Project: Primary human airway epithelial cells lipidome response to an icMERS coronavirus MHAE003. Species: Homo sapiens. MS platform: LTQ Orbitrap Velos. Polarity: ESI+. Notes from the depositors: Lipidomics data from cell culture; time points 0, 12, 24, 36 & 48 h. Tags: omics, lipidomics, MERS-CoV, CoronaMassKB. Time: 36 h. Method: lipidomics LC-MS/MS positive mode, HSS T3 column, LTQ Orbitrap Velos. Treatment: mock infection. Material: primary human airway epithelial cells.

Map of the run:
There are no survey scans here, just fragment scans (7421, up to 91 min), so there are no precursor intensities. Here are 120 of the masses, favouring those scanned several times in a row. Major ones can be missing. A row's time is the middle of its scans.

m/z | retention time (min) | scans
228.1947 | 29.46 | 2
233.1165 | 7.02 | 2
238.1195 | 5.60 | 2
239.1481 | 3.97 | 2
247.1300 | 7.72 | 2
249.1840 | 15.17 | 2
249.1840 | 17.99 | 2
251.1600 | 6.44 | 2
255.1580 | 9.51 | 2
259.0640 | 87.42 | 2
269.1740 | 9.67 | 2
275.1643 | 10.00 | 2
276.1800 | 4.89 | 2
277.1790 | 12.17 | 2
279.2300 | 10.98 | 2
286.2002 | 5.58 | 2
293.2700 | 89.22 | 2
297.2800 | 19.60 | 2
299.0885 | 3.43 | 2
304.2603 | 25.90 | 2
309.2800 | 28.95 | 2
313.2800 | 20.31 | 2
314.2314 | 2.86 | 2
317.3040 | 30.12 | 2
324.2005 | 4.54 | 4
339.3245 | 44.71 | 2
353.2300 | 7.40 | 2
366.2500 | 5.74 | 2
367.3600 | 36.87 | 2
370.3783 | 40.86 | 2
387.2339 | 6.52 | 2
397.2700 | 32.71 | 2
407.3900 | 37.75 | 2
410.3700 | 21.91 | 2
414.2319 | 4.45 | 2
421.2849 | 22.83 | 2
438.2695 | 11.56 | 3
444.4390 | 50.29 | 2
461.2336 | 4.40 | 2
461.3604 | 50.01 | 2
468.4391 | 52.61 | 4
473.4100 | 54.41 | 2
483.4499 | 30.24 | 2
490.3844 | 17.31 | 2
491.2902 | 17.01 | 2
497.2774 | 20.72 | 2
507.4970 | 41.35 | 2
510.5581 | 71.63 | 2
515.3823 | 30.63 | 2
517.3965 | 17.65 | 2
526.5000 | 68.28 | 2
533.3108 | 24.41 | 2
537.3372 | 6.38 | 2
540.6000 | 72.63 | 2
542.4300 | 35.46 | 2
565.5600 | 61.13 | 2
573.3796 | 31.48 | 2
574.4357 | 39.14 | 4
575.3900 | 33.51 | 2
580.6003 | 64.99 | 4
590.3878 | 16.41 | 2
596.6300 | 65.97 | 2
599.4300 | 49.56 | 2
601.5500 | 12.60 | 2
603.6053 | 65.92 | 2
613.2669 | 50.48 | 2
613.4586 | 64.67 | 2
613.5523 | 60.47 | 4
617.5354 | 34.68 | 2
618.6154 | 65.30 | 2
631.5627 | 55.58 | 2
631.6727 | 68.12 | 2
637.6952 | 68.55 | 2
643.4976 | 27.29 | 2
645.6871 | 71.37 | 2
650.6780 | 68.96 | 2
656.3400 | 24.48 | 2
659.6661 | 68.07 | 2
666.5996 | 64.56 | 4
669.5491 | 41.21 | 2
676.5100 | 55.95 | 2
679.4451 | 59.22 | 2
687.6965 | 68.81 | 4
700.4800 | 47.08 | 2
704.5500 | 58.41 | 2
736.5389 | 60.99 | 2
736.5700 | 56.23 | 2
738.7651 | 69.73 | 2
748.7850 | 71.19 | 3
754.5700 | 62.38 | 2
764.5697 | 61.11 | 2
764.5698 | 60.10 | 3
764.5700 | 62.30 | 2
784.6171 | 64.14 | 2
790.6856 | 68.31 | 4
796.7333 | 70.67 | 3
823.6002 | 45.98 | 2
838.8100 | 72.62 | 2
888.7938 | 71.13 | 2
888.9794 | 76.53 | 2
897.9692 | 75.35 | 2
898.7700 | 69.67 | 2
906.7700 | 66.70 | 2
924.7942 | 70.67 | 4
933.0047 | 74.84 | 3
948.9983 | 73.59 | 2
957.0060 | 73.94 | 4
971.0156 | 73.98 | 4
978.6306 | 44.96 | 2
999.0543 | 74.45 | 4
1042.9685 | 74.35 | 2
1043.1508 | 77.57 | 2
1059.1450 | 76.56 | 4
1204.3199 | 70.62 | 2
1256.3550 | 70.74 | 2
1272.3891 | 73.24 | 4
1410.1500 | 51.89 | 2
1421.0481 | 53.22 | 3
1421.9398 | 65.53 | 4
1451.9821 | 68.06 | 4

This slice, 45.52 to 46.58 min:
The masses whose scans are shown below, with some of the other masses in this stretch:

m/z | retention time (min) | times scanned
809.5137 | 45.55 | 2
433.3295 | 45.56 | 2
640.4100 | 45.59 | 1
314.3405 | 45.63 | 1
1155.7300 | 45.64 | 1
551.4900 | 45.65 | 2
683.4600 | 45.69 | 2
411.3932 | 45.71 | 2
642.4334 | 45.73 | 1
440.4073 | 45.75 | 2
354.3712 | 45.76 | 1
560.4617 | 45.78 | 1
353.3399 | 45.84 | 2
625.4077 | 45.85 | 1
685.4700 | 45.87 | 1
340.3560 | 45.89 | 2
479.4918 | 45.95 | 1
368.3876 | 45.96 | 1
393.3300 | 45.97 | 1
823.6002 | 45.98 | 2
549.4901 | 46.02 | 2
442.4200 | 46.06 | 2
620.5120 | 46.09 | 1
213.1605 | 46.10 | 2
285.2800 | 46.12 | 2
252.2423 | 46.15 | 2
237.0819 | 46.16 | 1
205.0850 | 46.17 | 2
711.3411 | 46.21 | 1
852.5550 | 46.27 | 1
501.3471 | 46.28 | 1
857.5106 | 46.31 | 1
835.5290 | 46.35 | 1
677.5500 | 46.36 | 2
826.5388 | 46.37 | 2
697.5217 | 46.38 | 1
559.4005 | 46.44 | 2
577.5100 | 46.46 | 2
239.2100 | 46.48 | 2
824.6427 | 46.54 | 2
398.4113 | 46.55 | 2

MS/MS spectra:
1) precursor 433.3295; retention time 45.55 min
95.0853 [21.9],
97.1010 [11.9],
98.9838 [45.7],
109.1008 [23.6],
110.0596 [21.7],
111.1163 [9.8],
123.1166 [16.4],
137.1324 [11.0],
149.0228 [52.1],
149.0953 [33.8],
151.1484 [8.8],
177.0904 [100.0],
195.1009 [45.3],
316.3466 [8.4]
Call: Best ion formula, uncertain: C27H45O4+. This scan alone may not settle the call. Estimated probability 0.75.
Fragment ions:
195.1009 C11H15O3+
177.0904 C11H13O2+
151.1484 C11H19+
149.0953 C10H13O+
149.0228 C8H5O3+
137.1324 C10H17+
123.1166 C9H15+
111.1163 C8H15+
109.1008 C8H13+
97.1010 C7H13+
95.0853 C7H11+

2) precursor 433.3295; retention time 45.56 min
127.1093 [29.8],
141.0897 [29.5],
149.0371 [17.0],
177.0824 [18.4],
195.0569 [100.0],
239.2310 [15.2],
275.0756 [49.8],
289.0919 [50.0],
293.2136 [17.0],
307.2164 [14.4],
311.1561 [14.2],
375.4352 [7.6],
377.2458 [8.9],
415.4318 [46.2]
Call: Best ion formula, uncertain: C27H45O4+. This scan alone may not settle the call. Much of the strong signal is not assigned to this ion.

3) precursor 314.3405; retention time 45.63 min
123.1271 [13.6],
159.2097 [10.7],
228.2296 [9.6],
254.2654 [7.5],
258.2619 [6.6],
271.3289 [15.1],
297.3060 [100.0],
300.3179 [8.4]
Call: Best ion formula, uncertain: C20H44NO+. Much of the strong signal is not assigned to this ion.

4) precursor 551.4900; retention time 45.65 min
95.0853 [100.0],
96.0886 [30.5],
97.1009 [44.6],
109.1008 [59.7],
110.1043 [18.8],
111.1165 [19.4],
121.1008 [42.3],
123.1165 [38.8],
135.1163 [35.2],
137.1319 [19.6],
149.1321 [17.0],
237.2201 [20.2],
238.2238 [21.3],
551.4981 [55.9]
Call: By mass alone: 149.1321 C11H17+, 137.1319 C10H17+, 135.1163 C10H15+, 123.1165 C9H15+, 121.1008 C9H13+, 111.1165 C8H15+, 109.1008 C8H13+, 97.1009 C7H13+, 95.0853 C7H11+. Tentative formulas, best first: C37H63N2O+ 0.09. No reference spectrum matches.

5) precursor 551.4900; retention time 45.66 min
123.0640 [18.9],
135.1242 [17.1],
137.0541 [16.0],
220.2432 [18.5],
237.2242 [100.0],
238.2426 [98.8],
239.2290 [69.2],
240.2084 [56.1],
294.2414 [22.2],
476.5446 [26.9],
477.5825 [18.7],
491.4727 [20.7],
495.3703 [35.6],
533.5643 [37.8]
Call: Neutral losses: C2H4O2 to 491.4727. Formula: undetermined. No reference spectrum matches.

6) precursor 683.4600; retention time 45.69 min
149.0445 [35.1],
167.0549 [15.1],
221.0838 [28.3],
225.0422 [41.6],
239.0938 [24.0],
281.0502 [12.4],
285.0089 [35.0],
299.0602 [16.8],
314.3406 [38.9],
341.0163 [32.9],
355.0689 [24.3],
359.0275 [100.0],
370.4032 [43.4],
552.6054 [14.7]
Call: Formula: undetermined. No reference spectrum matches.

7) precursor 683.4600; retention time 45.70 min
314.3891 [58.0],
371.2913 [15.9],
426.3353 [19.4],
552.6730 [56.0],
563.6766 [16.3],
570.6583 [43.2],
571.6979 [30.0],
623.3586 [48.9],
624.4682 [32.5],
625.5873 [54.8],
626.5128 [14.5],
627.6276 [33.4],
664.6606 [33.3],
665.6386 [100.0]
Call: The ion is C40H63N2O7+. This ion alone may not settle the call. Much of the strong signal is not assigned to this ion.

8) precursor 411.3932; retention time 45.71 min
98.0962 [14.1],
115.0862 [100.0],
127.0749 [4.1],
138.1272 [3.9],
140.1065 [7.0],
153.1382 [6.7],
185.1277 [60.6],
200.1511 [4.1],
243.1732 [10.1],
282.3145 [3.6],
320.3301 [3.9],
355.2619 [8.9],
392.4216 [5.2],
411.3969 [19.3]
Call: By mass alone: 153.1382 C9H17N2+, 115.0862 C5H11N2O+, 98.0962 C6H12N+. Tentative formulas, best first: C25H51N2O2+ 0.23. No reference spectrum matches.

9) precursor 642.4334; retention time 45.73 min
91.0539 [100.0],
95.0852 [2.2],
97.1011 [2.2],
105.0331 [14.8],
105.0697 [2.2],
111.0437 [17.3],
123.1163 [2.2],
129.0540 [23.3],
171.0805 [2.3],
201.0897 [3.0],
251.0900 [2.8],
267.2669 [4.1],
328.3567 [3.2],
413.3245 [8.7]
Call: C38H60NO7+; most likely C38H56O7 as [M+NH4]+. No structure assigned. Estimated probability 0.97.
Fragment ions:
413.3245 C24H45O5+
267.2669 C18H35O+
129.0540 C6H9O3+
111.0437 C6H7O2+
105.0331 C7H5O+
91.0539 C7H7+
Possible structures for C38H56O7 [M+NH4]+ (probability):
CCCCCCCCCCCCCCCCCC(=O)OCC(O)C1OC(c2ccccc2)OC2COC(c3ccccc3)OC21: 7%
CC(C)CCCCCCCCCCCCCCC(=O)OCC(O)C1OC(c2ccccc2)OC2COC(c3ccccc3)OC21: 4%
something else: 89%

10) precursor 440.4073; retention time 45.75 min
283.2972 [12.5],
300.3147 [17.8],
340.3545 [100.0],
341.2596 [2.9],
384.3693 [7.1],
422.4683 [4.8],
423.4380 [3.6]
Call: C27H54NO3+; most likely C27H53NO3 as [M+H]+. No structure assigned. This scan alone may not settle the call. Estimated probability 0.91.
Fragment ions:
340.3545 C22H46NO+ (loss of C5H8O2)
283.2972 C19H39O+ (loss of C8H15NO2)
Possible structures for C27H53NO3 [M+H]+ (probability):
CCCCCCCCCCCCCCCC(=O)OCCN1C(C)(C)CC(O)CC1(C)C (in silico): 18%
something else: 82%

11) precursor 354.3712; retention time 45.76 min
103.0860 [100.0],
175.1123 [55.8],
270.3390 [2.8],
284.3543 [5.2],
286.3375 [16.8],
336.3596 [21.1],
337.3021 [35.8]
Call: Best ion formula, uncertain: C23H48NO+. Much of the strong signal is not assigned to this ion.

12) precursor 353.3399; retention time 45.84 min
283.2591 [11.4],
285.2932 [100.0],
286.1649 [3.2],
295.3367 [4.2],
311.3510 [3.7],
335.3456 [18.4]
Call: The ion is C23H45O2+. This scan alone may not settle the call. Much of the strong signal is not assigned to this ion.

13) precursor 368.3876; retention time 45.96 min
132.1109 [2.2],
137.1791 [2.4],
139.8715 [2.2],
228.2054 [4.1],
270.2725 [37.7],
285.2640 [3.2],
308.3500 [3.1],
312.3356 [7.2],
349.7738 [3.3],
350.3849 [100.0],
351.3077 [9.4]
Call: Best ion formula, uncertain: C24H50NO+. This scan alone may not settle the call. Much of the strong signal is not assigned to this ion.

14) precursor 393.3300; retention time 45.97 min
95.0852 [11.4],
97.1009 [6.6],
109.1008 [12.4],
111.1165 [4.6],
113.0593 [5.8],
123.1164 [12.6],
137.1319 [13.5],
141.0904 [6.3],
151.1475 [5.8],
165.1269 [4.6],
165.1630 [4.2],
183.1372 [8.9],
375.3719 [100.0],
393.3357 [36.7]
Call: By mass alone: 151.1475 C11H19+, 137.1319 C10H17+, 123.1164 C9H15+, 109.1008 C8H13+, 97.1009 C7H13+, 95.0852 C7H11+. Formula: undetermined. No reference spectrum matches.

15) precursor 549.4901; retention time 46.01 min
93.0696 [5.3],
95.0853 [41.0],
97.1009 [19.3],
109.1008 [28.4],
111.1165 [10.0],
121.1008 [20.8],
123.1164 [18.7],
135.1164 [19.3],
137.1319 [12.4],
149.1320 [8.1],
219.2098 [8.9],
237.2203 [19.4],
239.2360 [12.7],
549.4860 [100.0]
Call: C35H65O4+; most likely C35H66O5 as [M+H-H2O]+. No structure assigned. Estimated probability 0.92. Class: Glycerolipids.
Fragment ions:
549.4860 C35H65O4+ precursor
239.2360 C16H31O+
237.2203 C16H29O+
219.2098 C16H27+
149.1320 C11H17+
137.1319 C10H17+
135.1164 C10H15+
123.1164 C9H15+
121.1008 C9H13+
111.1165 C8H15+
109.1008 C8H13+
97.1009 C7H13+
95.0853 C7H11+
93.0696 C7H9+

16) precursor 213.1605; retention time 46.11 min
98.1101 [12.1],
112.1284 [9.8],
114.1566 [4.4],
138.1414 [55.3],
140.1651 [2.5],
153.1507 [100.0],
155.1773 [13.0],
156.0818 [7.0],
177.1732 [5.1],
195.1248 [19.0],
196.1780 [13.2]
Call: C11H21N2O2+; most likely C11H20N2O2 as [M+H]+. No structure assigned. This scan alone may not settle the call. Estimated probability 0.83.
Fragment ions:
195.1248 C11H17NO2+•

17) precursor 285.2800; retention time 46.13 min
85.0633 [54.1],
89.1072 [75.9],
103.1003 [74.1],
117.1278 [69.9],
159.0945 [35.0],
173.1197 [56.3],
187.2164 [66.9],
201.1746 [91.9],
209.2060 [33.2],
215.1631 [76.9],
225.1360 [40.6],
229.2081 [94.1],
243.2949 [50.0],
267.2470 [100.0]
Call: By mass alone: 117.1278 C7H17O+. Formula: undetermined. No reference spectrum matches.

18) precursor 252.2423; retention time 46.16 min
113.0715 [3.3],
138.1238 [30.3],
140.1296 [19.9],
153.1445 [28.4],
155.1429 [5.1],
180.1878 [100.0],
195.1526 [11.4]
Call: C15H30N3+; most likely C15H29N3 as [M+H]+. No structure assigned. This scan alone may not settle the call. Estimated probability 0.91.

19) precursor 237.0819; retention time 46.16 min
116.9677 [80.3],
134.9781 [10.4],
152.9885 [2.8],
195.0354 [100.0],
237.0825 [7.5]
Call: Likely inorganic or metal-containing ion. Estimated probability 0.93.

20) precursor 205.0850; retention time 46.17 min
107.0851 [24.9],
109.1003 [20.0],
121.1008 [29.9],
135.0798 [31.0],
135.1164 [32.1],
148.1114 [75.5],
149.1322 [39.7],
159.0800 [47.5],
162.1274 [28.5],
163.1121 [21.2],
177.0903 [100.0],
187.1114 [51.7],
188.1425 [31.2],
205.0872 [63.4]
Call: Best ion formula, uncertain: C12H13O3+.

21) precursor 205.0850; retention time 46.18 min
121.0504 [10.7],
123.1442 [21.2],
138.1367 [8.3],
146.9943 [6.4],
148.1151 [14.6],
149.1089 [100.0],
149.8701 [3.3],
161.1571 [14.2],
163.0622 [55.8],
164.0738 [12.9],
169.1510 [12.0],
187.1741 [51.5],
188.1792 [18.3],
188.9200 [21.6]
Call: Best ion formula, uncertain: C12H13O3+. This scan alone may not settle the call. Much of the strong signal is not assigned to this ion.

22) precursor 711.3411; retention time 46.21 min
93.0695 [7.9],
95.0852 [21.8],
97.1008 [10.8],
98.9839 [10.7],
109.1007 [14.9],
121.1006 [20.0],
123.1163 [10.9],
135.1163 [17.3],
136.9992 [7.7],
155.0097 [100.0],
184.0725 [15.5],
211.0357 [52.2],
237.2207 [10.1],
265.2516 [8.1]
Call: By mass alone: 135.1163 C10H15+, 123.1163 C9H15+, 121.1006 C9H13+, 109.1007 C8H13+, 97.1008 C7H13+, 95.0852 C7H11+, 93.0695 C7H9+. Formula: undetermined. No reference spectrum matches.

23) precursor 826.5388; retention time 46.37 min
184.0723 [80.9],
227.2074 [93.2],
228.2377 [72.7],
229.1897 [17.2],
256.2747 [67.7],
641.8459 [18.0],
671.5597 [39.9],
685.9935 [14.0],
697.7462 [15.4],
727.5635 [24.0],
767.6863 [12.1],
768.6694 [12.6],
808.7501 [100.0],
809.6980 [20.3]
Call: [M+H]+ of PC 40:10, C48H76NO8P (rule-based lipid annotation).
Fragment ions:
184.0723 C5H15NO4P+

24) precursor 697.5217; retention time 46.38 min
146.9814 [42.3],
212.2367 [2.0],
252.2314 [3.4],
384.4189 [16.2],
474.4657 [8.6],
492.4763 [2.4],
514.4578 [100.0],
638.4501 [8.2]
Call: [M+Na]+ of SM 32:1;O2, C37H75N2O6P. Estimated probability 0.95.
Fragment ions:
638.4501 C34H66NNaO6P+ (loss of C3H9N)
384.4189 C25H54NO+
146.9814 C2H5NaO4P+

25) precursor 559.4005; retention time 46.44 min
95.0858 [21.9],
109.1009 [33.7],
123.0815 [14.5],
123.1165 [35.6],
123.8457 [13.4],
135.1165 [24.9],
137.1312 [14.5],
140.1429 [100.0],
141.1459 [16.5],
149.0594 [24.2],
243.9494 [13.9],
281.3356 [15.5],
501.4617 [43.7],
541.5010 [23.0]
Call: By mass alone: 140.1429 C9H18N+, 135.1165 C10H15+, 123.1165 C9H15+, 109.1009 C8H13+, 95.0858 C7H11+. Formula: undetermined. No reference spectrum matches.

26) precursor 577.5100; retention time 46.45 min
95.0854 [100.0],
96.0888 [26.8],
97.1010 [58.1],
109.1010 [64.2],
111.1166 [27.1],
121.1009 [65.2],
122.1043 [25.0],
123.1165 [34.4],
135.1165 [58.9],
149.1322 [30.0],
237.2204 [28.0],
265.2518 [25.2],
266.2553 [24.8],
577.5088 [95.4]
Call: By mass alone: 149.1322 C11H17+, 135.1165 C10H15+, 123.1165 C9H15+, 121.1009 C9H13+, 111.1166 C8H15+, 109.1010 C8H13+, 97.1010 C7H13+, 95.0854 C7H11+. Formula: undetermined. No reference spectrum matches.

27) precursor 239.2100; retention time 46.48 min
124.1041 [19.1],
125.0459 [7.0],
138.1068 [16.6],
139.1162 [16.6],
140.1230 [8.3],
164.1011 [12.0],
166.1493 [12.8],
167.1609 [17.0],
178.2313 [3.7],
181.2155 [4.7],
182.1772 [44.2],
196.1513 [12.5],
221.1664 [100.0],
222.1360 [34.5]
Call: The ion is C14H27N2O+. This scan alone may not settle the call. Much of the strong signal is not assigned to this ion.

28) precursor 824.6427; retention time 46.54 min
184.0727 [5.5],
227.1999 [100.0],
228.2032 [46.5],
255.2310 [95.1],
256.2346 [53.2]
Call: C44H90NO12+; most likely C44H86O12 as [M+NH4]+. No structure assigned. Estimated probability 0.76.
Fragment ions:
255.2310 C16H31O2+
227.1999 C14H27O2+
Possible structures for C44H86O12 [M+NH4]+ (probability):
CCCCCCCCCCCCCC(=O)OCCOCCOCCOCCOCCOCCOCCOCCOCCOC(=O)CCCCCCCCCCC (in silico): 23%
something else: 77%

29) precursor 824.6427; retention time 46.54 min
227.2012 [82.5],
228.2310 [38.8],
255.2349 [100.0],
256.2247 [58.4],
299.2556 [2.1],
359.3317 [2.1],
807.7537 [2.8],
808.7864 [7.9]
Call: Best ion formula, uncertain: C44H90NO12+. This scan alone may not settle the call. Estimated probability 0.74.
Fragment ions:
256.2247 C15H30NO2+
228.2310 C14H30NO+
227.2012 C14H27O2+

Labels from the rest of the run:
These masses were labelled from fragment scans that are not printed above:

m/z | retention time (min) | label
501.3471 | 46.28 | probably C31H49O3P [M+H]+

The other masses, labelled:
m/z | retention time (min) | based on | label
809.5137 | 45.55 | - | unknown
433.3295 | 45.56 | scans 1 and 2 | tentatively C27H45O4+
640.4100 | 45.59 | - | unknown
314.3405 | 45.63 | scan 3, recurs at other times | tentatively C20H44NO+ (the spectrum may be mixed) (perhaps background, or a peak's tail)
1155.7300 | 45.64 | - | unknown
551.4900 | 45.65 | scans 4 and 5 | unknown
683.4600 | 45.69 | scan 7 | probably C40H63N2O7+ (the spectrum may be mixed)
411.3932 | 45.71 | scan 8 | unknown
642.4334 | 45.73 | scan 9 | probably C38H56O7 [M+NH4]+
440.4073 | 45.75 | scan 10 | probably C27H53NO3 [M+H]+
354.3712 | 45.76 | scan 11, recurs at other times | tentatively C23H48NO+ (the spectrum may be mixed) (perhaps background, or a peak's tail)
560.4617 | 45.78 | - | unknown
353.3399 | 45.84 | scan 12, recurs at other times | probably C23H45O2+ (the spectrum may be mixed) (perhaps background, or a peak's tail)
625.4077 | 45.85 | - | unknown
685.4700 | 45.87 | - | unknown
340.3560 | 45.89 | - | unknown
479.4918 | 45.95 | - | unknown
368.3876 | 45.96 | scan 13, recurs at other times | tentatively C24H50NO+ (the spectrum may be mixed) (perhaps background, or a peak's tail)
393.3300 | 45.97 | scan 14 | unknown
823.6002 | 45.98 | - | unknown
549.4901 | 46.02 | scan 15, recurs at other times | probably C35H66O5 [M+H-H2O]+ (perhaps background, or a peak's tail)
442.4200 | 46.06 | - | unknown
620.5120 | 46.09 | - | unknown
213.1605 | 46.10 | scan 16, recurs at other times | probably C11H20N2O2 [M+H]+ (perhaps background, or a peak's tail)
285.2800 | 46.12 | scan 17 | unknown
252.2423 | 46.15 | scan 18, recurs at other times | probably C15H29N3 [M+H]+ (perhaps background, or a peak's tail)
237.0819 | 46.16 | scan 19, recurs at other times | probably an inorganic or metal-containing ion (perhaps background, or a peak's tail)
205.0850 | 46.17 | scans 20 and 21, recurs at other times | tentatively C12H13O3+ (perhaps background, or a peak's tail)
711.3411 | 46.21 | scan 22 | unknown
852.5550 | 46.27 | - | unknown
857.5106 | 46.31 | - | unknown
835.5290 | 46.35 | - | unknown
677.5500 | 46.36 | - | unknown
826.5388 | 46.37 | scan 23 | PC 40:10, C48H76NO8P [M+H]+
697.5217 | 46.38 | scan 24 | SM 32:1;O2, C37H75N2O6P [M+Na]+
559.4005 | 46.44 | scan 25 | unknown
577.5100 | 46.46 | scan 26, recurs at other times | unknown (perhaps background, or a peak's tail)
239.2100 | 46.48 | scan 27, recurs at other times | probably C14H27N2O+ (the spectrum may be mixed) (perhaps background, or a peak's tail)
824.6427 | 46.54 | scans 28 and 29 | probably C44H86O12 [M+NH4]+
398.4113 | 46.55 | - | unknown